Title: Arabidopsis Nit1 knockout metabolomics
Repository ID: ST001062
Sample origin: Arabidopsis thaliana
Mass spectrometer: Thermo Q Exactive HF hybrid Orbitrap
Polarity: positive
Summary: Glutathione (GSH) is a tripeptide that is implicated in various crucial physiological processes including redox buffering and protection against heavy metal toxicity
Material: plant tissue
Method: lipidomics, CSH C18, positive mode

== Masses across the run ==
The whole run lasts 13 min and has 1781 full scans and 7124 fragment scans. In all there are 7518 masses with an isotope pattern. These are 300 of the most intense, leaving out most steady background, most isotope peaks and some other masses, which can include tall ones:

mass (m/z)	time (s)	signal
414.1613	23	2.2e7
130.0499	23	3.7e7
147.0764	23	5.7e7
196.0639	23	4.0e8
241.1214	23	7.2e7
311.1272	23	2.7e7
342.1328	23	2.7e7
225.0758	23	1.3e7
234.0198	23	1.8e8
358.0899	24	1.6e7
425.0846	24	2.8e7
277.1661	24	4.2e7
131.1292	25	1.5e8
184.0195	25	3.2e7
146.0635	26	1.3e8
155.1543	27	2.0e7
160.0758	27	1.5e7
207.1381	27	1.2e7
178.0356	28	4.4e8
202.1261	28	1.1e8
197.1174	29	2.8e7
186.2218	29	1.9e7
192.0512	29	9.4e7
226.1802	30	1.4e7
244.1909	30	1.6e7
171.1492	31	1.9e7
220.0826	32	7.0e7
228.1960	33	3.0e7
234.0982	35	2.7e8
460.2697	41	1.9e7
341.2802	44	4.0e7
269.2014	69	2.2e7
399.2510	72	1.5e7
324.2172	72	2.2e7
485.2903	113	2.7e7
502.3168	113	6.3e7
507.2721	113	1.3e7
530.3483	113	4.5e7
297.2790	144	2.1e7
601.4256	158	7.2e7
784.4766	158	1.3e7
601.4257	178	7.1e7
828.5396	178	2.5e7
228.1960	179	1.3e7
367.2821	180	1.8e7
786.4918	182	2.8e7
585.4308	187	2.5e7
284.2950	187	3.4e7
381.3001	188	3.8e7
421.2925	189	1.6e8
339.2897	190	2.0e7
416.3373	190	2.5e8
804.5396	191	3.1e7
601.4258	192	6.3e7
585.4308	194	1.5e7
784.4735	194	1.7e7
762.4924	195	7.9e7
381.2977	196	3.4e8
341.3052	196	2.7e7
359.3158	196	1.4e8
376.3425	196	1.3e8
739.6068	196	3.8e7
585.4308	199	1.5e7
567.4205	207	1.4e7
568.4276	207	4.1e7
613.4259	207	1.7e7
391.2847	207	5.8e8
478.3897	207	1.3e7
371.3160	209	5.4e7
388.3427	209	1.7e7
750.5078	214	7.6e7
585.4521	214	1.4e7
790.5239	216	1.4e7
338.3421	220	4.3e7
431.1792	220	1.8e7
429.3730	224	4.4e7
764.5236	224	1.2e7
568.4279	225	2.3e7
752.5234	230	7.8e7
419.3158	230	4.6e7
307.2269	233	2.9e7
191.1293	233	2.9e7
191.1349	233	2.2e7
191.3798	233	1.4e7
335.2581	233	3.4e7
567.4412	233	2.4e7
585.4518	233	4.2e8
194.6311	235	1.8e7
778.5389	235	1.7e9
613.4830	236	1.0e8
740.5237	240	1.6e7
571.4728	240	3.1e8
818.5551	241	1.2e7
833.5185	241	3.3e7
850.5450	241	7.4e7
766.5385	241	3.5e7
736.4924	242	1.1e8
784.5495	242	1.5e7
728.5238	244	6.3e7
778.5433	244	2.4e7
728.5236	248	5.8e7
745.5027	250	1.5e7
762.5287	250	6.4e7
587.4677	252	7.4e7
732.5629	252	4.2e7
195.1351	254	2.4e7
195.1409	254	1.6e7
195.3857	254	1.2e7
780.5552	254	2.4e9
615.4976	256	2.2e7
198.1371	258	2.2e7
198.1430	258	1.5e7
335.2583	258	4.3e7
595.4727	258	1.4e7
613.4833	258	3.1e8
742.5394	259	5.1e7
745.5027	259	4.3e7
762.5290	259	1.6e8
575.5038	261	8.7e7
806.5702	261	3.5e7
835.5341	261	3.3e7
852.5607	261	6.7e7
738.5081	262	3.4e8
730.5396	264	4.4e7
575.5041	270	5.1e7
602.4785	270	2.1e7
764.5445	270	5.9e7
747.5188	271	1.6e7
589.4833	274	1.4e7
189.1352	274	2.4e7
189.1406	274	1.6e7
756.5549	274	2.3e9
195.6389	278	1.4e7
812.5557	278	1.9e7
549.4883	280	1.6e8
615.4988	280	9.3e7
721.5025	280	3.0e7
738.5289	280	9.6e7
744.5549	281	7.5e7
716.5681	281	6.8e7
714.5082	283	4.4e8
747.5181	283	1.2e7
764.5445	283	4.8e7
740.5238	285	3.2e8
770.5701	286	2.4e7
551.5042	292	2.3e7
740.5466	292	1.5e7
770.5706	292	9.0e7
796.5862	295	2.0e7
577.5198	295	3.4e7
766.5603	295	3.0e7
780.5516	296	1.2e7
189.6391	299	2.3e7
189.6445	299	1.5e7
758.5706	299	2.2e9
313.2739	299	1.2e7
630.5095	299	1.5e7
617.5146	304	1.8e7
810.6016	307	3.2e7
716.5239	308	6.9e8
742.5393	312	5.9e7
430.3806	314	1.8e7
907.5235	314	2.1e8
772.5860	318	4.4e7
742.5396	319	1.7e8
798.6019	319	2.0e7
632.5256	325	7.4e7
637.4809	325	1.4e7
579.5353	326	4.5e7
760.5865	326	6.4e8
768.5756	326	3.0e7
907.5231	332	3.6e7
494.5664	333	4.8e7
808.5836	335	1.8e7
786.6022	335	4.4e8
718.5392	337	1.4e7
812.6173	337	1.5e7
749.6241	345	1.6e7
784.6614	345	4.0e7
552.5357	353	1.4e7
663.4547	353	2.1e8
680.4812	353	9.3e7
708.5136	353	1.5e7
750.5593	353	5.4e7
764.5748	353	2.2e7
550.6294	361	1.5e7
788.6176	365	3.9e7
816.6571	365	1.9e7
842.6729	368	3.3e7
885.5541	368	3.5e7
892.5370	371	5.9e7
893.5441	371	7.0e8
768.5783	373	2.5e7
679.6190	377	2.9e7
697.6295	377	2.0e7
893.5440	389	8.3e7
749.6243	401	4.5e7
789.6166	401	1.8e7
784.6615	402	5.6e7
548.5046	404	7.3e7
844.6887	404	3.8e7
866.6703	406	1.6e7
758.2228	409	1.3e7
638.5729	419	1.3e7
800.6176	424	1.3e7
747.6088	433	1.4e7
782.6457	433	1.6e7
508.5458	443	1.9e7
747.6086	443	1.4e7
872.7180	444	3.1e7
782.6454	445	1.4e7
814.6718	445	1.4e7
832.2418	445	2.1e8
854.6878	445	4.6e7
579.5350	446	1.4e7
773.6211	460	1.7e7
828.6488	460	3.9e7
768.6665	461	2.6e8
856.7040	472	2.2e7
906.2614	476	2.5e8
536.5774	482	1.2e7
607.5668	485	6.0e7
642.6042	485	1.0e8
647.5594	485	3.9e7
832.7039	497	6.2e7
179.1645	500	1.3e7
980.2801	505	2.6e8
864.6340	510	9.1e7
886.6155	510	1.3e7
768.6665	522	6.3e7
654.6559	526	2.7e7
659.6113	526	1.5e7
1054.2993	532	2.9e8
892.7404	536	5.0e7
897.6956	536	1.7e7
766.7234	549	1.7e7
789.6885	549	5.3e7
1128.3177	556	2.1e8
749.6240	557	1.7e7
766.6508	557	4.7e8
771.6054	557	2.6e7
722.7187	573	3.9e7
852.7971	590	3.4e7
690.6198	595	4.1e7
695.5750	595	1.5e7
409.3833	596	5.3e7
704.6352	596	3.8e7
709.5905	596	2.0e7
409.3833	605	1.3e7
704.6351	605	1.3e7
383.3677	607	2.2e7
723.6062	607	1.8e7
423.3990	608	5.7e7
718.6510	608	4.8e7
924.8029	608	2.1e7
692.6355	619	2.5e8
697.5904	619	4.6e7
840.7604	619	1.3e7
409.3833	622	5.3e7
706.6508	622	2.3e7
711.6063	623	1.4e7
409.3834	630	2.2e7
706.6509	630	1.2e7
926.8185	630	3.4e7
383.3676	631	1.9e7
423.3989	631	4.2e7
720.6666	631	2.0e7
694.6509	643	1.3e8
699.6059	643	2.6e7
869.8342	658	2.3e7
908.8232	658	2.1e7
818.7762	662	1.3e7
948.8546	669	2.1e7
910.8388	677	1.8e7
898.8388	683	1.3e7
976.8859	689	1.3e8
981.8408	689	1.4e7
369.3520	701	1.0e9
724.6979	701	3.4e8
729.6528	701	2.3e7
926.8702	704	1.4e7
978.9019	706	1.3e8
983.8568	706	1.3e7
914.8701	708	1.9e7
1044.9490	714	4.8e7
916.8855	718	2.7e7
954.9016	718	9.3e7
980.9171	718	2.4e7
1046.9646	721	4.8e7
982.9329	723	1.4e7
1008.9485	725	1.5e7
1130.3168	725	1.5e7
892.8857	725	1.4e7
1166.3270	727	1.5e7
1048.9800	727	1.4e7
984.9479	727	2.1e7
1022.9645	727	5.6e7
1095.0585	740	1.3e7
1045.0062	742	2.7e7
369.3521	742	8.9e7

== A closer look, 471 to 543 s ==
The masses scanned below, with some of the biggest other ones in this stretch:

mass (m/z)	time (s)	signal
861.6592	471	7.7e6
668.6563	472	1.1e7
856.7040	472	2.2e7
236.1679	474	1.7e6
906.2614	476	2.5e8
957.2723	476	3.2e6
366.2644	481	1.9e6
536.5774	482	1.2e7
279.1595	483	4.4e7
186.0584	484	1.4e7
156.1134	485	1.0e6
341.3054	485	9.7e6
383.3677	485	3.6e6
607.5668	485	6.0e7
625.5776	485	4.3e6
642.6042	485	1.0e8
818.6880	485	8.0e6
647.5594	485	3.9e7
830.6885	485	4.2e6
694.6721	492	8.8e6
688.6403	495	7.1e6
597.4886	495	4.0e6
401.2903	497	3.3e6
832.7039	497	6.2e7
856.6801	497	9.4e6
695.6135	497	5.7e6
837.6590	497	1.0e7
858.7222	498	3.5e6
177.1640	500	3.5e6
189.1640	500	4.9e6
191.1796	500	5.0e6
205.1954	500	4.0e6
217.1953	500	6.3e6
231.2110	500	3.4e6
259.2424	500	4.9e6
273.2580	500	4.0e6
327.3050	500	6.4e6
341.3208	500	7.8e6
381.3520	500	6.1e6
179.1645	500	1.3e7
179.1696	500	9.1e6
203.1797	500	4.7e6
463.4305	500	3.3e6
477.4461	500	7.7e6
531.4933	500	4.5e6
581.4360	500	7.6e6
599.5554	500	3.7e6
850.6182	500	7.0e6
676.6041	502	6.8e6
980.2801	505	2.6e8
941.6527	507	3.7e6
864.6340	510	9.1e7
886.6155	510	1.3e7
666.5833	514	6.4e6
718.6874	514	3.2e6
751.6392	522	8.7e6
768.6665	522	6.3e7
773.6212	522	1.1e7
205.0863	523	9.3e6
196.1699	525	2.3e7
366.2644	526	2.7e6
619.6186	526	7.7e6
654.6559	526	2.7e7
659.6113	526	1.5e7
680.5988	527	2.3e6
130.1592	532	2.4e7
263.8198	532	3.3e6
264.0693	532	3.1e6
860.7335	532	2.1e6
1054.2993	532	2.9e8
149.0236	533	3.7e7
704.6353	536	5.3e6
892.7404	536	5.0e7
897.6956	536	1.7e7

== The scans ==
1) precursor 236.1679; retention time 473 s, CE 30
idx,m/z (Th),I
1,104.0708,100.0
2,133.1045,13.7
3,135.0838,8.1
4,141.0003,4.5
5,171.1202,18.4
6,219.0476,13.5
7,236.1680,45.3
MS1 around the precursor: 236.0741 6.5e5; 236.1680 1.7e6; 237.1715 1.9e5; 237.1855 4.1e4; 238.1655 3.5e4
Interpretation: Candidate ion formulas, none certain: C11H26NO2S+ 0.86. Assuming C11H26NO2S+: peaks explained: 171.1202 C10H19S+, 135.0838 C6H15OS+, 133.1045 C7H17S+, 104.0708 C4H10NO2+.

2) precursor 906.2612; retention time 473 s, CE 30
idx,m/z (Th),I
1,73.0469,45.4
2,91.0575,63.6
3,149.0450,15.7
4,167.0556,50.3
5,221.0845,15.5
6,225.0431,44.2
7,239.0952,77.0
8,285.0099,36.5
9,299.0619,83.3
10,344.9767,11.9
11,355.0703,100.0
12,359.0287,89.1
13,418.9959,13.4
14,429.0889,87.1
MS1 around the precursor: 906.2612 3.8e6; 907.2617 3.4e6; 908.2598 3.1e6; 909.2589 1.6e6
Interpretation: Likely siloxane background ion.

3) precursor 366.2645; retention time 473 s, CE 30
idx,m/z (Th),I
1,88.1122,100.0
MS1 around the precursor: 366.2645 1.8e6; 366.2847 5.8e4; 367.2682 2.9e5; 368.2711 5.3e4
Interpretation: Ion formula probably C21H36NO4+.
Assigned peaks: m/z 88.1122 C5H14N+

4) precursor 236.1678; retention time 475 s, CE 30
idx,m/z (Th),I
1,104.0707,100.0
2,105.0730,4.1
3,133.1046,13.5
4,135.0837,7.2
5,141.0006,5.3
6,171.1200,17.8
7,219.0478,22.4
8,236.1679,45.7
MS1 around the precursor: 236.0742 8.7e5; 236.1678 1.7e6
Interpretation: Candidate ion formulas, none certain: C11H26NO2S+ 0.71. Assuming C11H26NO2S+: peaks explained: 171.1200 C10H19S+, 135.0837 C6H15OS+, 133.1046 C7H17S+, 104.0707 C4H10NO2+.

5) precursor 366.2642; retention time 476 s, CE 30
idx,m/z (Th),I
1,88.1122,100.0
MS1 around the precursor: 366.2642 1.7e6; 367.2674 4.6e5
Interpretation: Ion formula probably C21H36NO4+.
Assigned peaks: m/z 88.1122 C5H14N+

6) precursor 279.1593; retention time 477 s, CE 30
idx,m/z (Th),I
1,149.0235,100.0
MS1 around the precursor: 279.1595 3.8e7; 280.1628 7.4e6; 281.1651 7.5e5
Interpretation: Tentatively Dibutyl phthalate, CCCCOC(=O)c1ccccc1C(=O)OCCCC or a related isomer (C16H22O4, [M+H]+). Class: Benzene and substituted derivatives.
Possible structures for C16H22O4 [M+H]+ (probability): 48% Dibutyl phthalate, CCCCOC(=O)c1ccccc1C(=O)OCCCC; 8% Diisobutyl phthalate, CC(C)COC(=O)c1ccccc1C(=O)OCC(C)C; 6% Octyl hydrogen phthalate, CCCCCCCCOC(=O)c1ccccc1C(=O)O; 38% not listed
Assigned peaks: m/z 149.0235 C8H5O3+

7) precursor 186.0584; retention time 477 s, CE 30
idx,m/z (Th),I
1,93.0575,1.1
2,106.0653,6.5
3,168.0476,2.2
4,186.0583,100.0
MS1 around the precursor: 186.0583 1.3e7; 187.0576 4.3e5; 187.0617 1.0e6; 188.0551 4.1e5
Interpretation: Ion formula probably C8H12NO2S+. This spectrum alone may not be enough to confirm it.
Assigned peaks: m/z 93.0575 C6H7N+•; m/z 106.0653 C7H8N+ loss of CH4O2S; m/z 168.0476 C8H10NOS+ loss of H2O; m/z 186.0583 C8H12NO2S+ (precursor)

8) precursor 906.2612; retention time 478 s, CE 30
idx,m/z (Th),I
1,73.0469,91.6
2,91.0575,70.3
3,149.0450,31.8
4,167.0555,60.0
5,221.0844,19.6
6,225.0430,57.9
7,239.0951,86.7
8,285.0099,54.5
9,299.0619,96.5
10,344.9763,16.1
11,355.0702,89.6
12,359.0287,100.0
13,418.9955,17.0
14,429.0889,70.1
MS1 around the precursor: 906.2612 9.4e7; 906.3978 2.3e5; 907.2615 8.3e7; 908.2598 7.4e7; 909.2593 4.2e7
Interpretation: Likely siloxane background ion.

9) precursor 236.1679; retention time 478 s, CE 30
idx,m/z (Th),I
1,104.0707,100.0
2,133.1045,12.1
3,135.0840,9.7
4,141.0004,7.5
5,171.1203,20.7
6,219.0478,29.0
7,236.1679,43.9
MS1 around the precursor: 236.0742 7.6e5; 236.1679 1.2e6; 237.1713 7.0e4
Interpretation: By mass alone: 104.0707 C4H10NO2+. Candidate ion formulas, none certain: C11H26NO2S+ 0.43.

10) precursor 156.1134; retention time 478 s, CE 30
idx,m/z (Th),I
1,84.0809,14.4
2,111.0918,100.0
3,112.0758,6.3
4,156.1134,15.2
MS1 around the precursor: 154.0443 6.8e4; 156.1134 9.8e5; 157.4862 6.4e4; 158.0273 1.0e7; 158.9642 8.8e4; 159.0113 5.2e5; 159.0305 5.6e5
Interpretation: Likely formula C7H13N3O ([M+H]+, ion C7H14N3O+). Class: Carboxylic acids and derivatives.
Assigned peaks: m/z 84.0809 C5H10N+ loss of C2H4N2O; m/z 111.0918 C6H11N2+ loss of CH3NO; m/z 112.0758 C6H10NO+ loss of CH4N2; m/z 156.1134 C7H14N3O+ (precursor)

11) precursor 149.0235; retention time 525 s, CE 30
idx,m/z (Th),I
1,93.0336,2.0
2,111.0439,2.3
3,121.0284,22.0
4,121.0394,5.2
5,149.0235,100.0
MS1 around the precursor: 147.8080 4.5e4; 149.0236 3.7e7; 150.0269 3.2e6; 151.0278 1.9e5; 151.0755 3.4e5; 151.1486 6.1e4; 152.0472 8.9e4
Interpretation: Ion formula C8H5O3+; adduct and structure open.
Assigned peaks: m/z 93.0336 C6H5O+ loss of C2O2; m/z 121.0284 C7H5O2+ loss of CO; m/z 149.0235 C8H5O3+ (precursor)

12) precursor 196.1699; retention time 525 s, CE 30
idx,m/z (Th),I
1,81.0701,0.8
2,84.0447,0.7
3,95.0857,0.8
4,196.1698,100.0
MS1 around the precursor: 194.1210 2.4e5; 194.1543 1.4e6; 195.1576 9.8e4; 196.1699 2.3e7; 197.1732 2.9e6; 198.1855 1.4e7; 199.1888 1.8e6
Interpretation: Ion formula C12H22NO+; adduct and structure open.
Assigned peaks: m/z 81.0701 C6H9+; m/z 84.0447 C4H6NO+; m/z 95.0857 C7H11+; m/z 196.1698 C12H22NO+ (precursor)

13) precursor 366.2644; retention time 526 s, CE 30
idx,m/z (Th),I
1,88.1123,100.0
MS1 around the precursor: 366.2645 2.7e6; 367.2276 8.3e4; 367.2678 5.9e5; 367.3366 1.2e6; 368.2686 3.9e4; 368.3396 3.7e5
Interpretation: Ion formula probably C21H36NO4+.
Possible structures for C21H35NO4 [M+H]+ (probability): 7% CCCCCCCCCCCCNC(Cc1ccc(O)c(O)c1)C(=O)O; 93% not listed
Assigned peaks: m/z 88.1123 C5H14N+

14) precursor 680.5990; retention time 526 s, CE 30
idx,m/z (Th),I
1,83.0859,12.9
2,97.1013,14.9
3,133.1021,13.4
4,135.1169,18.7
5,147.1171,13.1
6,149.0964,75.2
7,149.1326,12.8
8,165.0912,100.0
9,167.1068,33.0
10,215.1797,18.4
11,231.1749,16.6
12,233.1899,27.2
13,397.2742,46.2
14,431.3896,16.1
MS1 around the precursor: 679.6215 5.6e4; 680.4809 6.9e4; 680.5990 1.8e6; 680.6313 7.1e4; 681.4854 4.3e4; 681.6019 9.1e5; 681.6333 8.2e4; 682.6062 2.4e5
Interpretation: Likely formula C45H74O3 ([M+NH4]+, ion C45H78NO3+).
Possible structures for C45H74O3 [M+NH4]+ (probability): 12% CCC=CCC=CCC=CCCCCCC(=O)Oc1c(C)c(C)c2c(c1C)CCC(C)(CCCC(C)CCCC(C)CCCC(C)C)O2 (in silico); 5% C=CCC#CCCCCCCCCCCC(=O)Oc1c(C)c(C)c2c(c1C)CCC(C)(CCCCCCCCCCCCCCCC)O2 (in silico); 83% not listed
Assigned peaks: m/z 83.0859 C6H11+; m/z 97.1013 C7H13+; m/z 133.1021 C10H13+; m/z 135.1169 C10H15+; m/z 147.1171 C11H15+; m/z 149.0964 C10H13O+; m/z 149.1326 C11H17+; m/z 165.0912 C10H13O2+; m/z 167.1068 C10H15O2+; m/z 215.1797 C16H23+; m/z 231.1749 C16H23O+; m/z 233.1899 C16H25O+; m/z 397.2742 C26H37O3+; m/z 431.3896 C29H51O2+

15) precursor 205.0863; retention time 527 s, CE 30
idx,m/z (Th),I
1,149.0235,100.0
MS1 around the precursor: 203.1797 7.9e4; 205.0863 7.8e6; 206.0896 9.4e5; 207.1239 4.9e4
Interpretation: Ion formula C12H13O3+; adduct and structure open.
Assigned peaks: m/z 149.0235 C8H5O3+ loss of C4H8

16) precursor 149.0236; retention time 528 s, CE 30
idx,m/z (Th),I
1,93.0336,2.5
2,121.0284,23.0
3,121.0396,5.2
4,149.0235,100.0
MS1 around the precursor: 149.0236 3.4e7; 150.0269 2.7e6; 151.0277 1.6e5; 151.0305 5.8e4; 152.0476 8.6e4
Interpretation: Ion formula C8H5O3+; adduct and structure open.
Assigned peaks: m/z 93.0336 C6H5O+ loss of C2O2; m/z 121.0284 C7H5O2+ loss of CO; m/z 149.0235 C8H5O3+ (precursor)

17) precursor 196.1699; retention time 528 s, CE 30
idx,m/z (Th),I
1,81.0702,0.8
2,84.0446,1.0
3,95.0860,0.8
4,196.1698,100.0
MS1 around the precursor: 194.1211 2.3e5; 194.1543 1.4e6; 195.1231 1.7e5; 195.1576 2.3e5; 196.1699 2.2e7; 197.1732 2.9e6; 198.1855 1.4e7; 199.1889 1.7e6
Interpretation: Ion formula C12H22NO+; adduct and structure open.
Assigned peaks: m/z 81.0702 C6H9+; m/z 84.0446 C4H6NO+; m/z 95.0860 C7H11+; m/z 196.1698 C12H22NO+ (precursor)

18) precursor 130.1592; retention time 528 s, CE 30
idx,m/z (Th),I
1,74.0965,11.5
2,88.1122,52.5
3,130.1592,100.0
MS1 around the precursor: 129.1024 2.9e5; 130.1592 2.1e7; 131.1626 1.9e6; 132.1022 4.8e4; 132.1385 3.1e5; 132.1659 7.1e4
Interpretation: Ion formula C8H20N+; adduct and structure open. Class: Organonitrogen compounds.
Assigned peaks: m/z 74.0965 C4H12N+ loss of C4H8; m/z 88.1122 C5H14N+ loss of C3H6; m/z 130.1592 C8H20N+ (precursor)

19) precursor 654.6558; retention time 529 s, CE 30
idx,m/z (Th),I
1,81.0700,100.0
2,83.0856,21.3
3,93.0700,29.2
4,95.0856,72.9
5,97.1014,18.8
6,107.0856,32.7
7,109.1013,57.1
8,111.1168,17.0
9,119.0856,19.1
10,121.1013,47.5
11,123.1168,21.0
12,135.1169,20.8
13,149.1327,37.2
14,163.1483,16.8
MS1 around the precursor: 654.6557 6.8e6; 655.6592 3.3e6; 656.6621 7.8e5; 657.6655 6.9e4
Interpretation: Ion formula probably C45H84NO+.
Possible structures for C45H80O [M+NH4]+ (probability): 14% CC(=CCO)CCC=C(C)CCC=C(C)CCC=C(C)CCC=C(C)CCC=C(C)CCCC(C)CCCC(C)CCCC(C)C; 12% CCCCCCCCC=CCCCCCCCCCC(C)CCCC(C)C1CCC2C3CC=C4CC(O)CCC4(C)C3CCC12C; 74% not listed
Assigned peaks: m/z 81.0700 C6H9+; m/z 83.0856 C6H11+; m/z 93.0700 C7H9+; m/z 95.0856 C7H11+; m/z 97.1014 C7H13+; m/z 107.0856 C8H11+; m/z 109.1013 C8H13+; m/z 111.1168 C8H15+; m/z 119.0856 C9H11+; m/z 123.1168 C9H15+; m/z 135.1169 C10H15+; m/z 149.1327 C11H17+; m/z 163.1483 C12H19+

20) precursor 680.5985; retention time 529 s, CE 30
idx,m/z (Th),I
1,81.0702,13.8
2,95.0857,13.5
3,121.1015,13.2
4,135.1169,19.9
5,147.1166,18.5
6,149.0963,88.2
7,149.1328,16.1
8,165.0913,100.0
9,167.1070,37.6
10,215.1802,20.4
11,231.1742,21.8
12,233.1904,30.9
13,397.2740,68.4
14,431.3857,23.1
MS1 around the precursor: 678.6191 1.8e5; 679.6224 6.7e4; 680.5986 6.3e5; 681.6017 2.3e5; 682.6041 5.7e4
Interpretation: Likely formula C45H74O3 ([M+NH4]+, ion C45H78NO3+).
Possible structures for C45H74O3 [M+NH4]+ (probability): 12% CCC=CCC=CCC=CCCCCCC(=O)Oc1c(C)c(C)c2c(c1C)CCC(C)(CCCC(C)CCCC(C)CCCC(C)C)O2 (in silico); 5% C=CCC#CCCCCCCCCCCC(=O)Oc1c(C)c(C)c2c(c1C)CCC(C)(CCCCCCCCCCCCCCCC)O2 (in silico); 83% not listed
Assigned peaks: m/z 81.0702 C6H9+; m/z 95.0857 C7H11+; m/z 135.1169 C10H15+; m/z 147.1166 C11H15+; m/z 149.0963 C10H13O+; m/z 149.1328 C11H17+; m/z 165.0913 C10H13O2+; m/z 167.1070 C10H15O2+; m/z 215.1802 C16H23+; m/z 231.1742 C16H23O+; m/z 233.1904 C16H25O+; m/z 397.2740 C26H37O3+

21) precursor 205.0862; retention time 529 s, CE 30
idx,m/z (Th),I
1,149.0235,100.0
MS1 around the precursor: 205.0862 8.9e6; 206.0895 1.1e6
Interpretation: Ion formula C12H13O3+; adduct and structure open.
Assigned peaks: m/z 149.0235 C8H5O3+ loss of C4H8

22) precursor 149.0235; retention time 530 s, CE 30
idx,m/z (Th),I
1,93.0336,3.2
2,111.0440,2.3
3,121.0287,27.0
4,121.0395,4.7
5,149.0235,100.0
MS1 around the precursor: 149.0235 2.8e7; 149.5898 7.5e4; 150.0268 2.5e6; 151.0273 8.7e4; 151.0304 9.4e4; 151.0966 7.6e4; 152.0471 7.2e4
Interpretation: Ion formula C8H5O3+; adduct and structure open.
Assigned peaks: m/z 93.0336 C6H5O+ loss of C2O2; m/z 121.0287 C7H5O2+ loss of CO; m/z 149.0235 C8H5O3+ (precursor)

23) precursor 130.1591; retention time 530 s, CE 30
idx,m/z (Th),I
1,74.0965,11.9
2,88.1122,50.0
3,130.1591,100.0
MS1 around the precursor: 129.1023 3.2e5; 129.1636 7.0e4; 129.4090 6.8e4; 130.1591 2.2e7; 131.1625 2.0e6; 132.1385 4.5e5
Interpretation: Ion formula C8H20N+; adduct and structure open. Class: Organonitrogen compounds.
Assigned peaks: m/z 74.0965 C4H12N+ loss of C4H8; m/z 88.1122 C5H14N+ loss of C3H6; m/z 130.1591 C8H20N+ (precursor)

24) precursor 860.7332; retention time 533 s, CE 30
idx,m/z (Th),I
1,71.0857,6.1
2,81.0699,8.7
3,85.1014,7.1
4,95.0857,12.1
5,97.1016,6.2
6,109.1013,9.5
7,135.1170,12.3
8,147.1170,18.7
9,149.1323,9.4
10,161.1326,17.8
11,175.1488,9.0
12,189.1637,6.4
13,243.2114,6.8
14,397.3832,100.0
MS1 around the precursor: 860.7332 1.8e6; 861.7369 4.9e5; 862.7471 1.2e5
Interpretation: CCCCCCCCCCCCCCCCCC(=O)OCC1OC(OC2CCC3(C)C(=CCC4C3CCC3(C)C(C(C)CCC(CC)C(C)C)CCC43)C2)C(O)C(O)C1O or a close isomer (C53H94O7, [M+NH4]+). Class: Steroids and steroid derivatives.
Assigned peaks: m/z 71.0857 C5H11+; m/z 81.0699 C6H9+; m/z 85.1014 C6H13+; m/z 95.0857 C7H11+; m/z 97.1016 C7H13+; m/z 109.1013 C8H13+; m/z 135.1170 C10H15+; m/z 147.1170 C11H15+; m/z 149.1323 C11H17+; m/z 161.1326 C12H17+; m/z 175.1488 C13H19+; m/z 189.1637 C14H21+; m/z 243.2114 C18H27+; m/z 397.3832 C29H49+

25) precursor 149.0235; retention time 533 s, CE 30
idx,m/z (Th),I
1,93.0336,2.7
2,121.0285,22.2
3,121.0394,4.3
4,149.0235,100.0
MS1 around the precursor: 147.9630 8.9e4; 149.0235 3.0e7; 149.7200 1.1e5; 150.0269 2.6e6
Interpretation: Ion formula C8H5O3+; adduct and structure open.
Assigned peaks: m/z 93.0336 C6H5O+ loss of C2O2; m/z 121.0285 C7H5O2+ loss of CO; m/z 149.0235 C8H5O3+ (precursor)

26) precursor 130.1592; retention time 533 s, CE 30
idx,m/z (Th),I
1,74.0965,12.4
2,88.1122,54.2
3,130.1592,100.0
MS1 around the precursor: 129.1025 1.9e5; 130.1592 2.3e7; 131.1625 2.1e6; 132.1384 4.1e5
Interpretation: Ion formula C8H20N+; adduct and structure open. Class: Organonitrogen compounds.
Assigned peaks: m/z 74.0965 C4H12N+ loss of C4H8; m/z 88.1122 C5H14N+ loss of C3H6; m/z 130.1592 C8H20N+ (precursor)

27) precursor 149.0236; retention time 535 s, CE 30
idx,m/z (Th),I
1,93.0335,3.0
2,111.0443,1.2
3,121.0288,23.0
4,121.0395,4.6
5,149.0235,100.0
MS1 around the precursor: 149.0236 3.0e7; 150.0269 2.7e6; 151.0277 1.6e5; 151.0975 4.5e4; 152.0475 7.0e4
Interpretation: Ion formula C8H5O3+; adduct and structure open.
Assigned peaks: m/z 93.0335 C6H5O+ loss of C2O2; m/z 121.0288 C7H5O2+ loss of CO; m/z 149.0235 C8H5O3+ (precursor)

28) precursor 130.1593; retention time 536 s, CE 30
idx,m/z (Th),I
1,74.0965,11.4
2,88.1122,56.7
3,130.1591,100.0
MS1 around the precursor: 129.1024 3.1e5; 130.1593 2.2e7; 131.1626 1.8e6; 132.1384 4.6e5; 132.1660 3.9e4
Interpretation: Ion formula C8H20N+; adduct and structure open. Class: Organonitrogen compounds.
Assigned peaks: m/z 74.0965 C4H12N+ loss of C4H8; m/z 88.1122 C5H14N+ loss of C3H6; m/z 130.1591 C8H20N+ (precursor)

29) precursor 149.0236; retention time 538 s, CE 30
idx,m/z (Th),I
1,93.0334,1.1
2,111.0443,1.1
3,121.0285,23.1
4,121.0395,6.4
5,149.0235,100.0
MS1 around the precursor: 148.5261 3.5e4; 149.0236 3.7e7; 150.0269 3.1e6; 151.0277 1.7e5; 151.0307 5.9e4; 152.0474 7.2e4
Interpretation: Ion formula C8H5O3+; adduct and structure open.
Assigned peaks: m/z 93.0334 C6H5O+ loss of C2O2; m/z 121.0285 C7H5O2+ loss of CO; m/z 149.0235 C8H5O3+ (precursor)

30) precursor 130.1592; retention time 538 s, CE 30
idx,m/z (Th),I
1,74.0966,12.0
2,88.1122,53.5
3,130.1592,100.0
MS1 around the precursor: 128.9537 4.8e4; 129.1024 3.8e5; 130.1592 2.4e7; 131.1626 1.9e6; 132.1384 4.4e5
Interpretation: Ion formula C8H20N+; adduct and structure open. Class: Organonitrogen compounds.
Assigned peaks: m/z 74.0966 C4H12N+ loss of C4H8; m/z 88.1122 C5H14N+ loss of C3H6; m/z 130.1592 C8H20N+ (precursor)

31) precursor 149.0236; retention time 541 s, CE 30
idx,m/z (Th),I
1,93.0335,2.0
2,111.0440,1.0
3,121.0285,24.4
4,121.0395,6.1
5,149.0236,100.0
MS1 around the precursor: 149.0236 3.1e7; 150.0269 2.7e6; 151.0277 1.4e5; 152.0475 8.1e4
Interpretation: Ion formula C8H5O3+; adduct and structure open.
Assigned peaks: m/z 93.0335 C6H5O+ loss of C2O2; m/z 121.0285 C7H5O2+ loss of CO; m/z 149.0236 C8H5O3+ (precursor)

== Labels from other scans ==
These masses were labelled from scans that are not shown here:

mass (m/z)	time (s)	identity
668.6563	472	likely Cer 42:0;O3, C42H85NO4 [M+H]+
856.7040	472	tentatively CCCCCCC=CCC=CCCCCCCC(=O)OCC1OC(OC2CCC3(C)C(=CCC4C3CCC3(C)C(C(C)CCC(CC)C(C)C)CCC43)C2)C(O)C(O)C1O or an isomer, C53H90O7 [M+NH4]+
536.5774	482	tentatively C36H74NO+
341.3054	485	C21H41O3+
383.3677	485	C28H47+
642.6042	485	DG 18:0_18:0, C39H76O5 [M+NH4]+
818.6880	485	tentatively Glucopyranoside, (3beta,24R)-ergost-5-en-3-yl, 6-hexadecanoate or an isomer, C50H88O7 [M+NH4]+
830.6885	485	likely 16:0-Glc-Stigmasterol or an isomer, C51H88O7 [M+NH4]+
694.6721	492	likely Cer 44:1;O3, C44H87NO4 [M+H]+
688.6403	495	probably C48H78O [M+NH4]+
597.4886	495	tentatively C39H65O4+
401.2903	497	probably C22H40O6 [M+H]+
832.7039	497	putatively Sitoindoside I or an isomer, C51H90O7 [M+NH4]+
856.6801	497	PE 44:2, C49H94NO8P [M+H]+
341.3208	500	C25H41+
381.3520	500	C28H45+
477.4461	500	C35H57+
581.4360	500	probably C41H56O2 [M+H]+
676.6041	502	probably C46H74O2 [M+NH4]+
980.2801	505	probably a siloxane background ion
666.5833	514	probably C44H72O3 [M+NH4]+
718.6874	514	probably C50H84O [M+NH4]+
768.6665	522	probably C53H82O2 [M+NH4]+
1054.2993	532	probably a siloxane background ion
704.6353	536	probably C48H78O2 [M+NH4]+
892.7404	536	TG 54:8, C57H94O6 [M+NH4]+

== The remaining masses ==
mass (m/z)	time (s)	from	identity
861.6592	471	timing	probably [M+Na]+ of the molecule that gives 856.7040 (C53H90O7)
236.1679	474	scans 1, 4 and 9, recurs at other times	unknown (perhaps background, or a peak's tail)
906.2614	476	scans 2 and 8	probably a siloxane background ion
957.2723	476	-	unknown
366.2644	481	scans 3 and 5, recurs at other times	tentatively C21H36NO4+ (perhaps background, or a peak's tail)
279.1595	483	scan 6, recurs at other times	tentatively Dibutyl phthalate or an isomer, C16H22O4 [M+H]+, usually a lab contaminant (perhaps background, or a peak's tail)
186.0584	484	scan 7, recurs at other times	tentatively C8H12NO2S+ (perhaps background, or a peak's tail)
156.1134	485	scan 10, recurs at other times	probably C7H13N3O [M+H]+ (perhaps background, or a peak's tail)
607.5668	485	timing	probably [M+H-H2O]+ of the molecule that gives 642.6042 (DG 18:0_18:0)
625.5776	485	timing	probably [M+H]+ of the molecule that gives 642.6042 (DG 18:0_18:0)
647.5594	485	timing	probably [M+Na]+ of the molecule that gives 642.6042 (DG 18:0_18:0)
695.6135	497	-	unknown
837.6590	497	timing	probably [M+Na]+ of the molecule that gives 832.7039 (putatively Sitoindoside I or an isomer)
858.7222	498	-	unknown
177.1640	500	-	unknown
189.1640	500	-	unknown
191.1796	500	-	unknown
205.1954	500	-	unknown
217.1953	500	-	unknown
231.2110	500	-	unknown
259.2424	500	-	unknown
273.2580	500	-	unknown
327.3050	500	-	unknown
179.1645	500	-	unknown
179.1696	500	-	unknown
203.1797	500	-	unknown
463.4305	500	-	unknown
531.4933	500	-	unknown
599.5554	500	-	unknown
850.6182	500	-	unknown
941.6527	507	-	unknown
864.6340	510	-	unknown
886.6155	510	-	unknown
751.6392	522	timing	probably [M+H]+ of the molecule that gives 768.6665 (C53H82O2)
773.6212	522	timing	probably [M+Na]+ of the molecule that gives 768.6665 (C53H82O2)
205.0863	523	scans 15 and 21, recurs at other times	C12H13O3+ (perhaps background, or a peak's tail)
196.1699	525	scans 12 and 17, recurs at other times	C12H22NO+ (perhaps background, or a peak's tail)
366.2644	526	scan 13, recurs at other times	tentatively C21H36NO4+ (perhaps background, or a peak's tail)
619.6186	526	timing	probably [M+H-H2O]+ of the molecule that gives 654.6559 (tentatively C45H80O)
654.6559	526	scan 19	tentatively C45H84NO+, which with 659.6113 and 619.6186 fits [M+NH4]+ of C45H80O
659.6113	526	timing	probably [M+Na]+ of the molecule that gives 654.6559 (tentatively C45H80O)
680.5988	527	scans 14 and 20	probably C45H74O3 [M+NH4]+
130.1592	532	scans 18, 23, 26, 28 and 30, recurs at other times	C8H20N+ (perhaps background, or a peak's tail)
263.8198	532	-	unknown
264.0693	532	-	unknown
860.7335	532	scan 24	CCCCCCCCCCCCCCCCCC(=O)OCC1OC(OC2CCC3(C)C(=CCC4C3CCC3(C)C(C(C)CCC(CC)C(C)C)CCC43)C2)C(O)C(O)C1O or an isomer, C53H94O7 [M+NH4]+
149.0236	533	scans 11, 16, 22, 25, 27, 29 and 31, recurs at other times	C8H5O3+ (perhaps background, or a peak's tail)
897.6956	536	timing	probably [M+Na]+ of the molecule that gives 892.7404 (TG 54:8)

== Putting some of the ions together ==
- At 472 s, 2 masses probably come from one molecule, tentatively CCCCCCC=CCC=CCCCCCCC(=O)OCC1OC(OC2CCC3(C)C(=CCC4C3CCC3(C)C(C(C)CCC(CC)C(C)C)CCC43)C2)C(O)C(O)C1O or an isomer (C53H90O7): 856.7040 [M+NH4]+ and 861.6592 [M+Na]+.
- At 485 s, 4 masses probably come from one molecule, DG 18:0_18:0 (C39H76O5): 642.6042 [M+NH4]+, 625.5776 [M+H]+, 647.5594 [M+Na]+ and 607.5668 [M+H-H2O]+.
- At 497 s, 2 masses probably come from one molecule, putatively Sitoindoside I or an isomer (C51H90O7): 832.7039 [M+NH4]+ and 837.6590 [M+Na]+.
- At 522 s, 3 masses probably come from one molecule, C53H82O2: 768.6665 [M+NH4]+, 751.6392 [M+H]+ and 773.6212 [M+Na]+.
- At 526 s, 3 masses probably come from one molecule, C45H80O: 654.6559 [M+NH4]+, 659.6113 [M+Na]+ and 619.6186 [M+H-H2O]+.
- At 536 s, 2 masses probably come from one molecule, TG 54:8 (C57H94O6): 892.7404 [M+NH4]+ and 897.6956 [M+Na]+.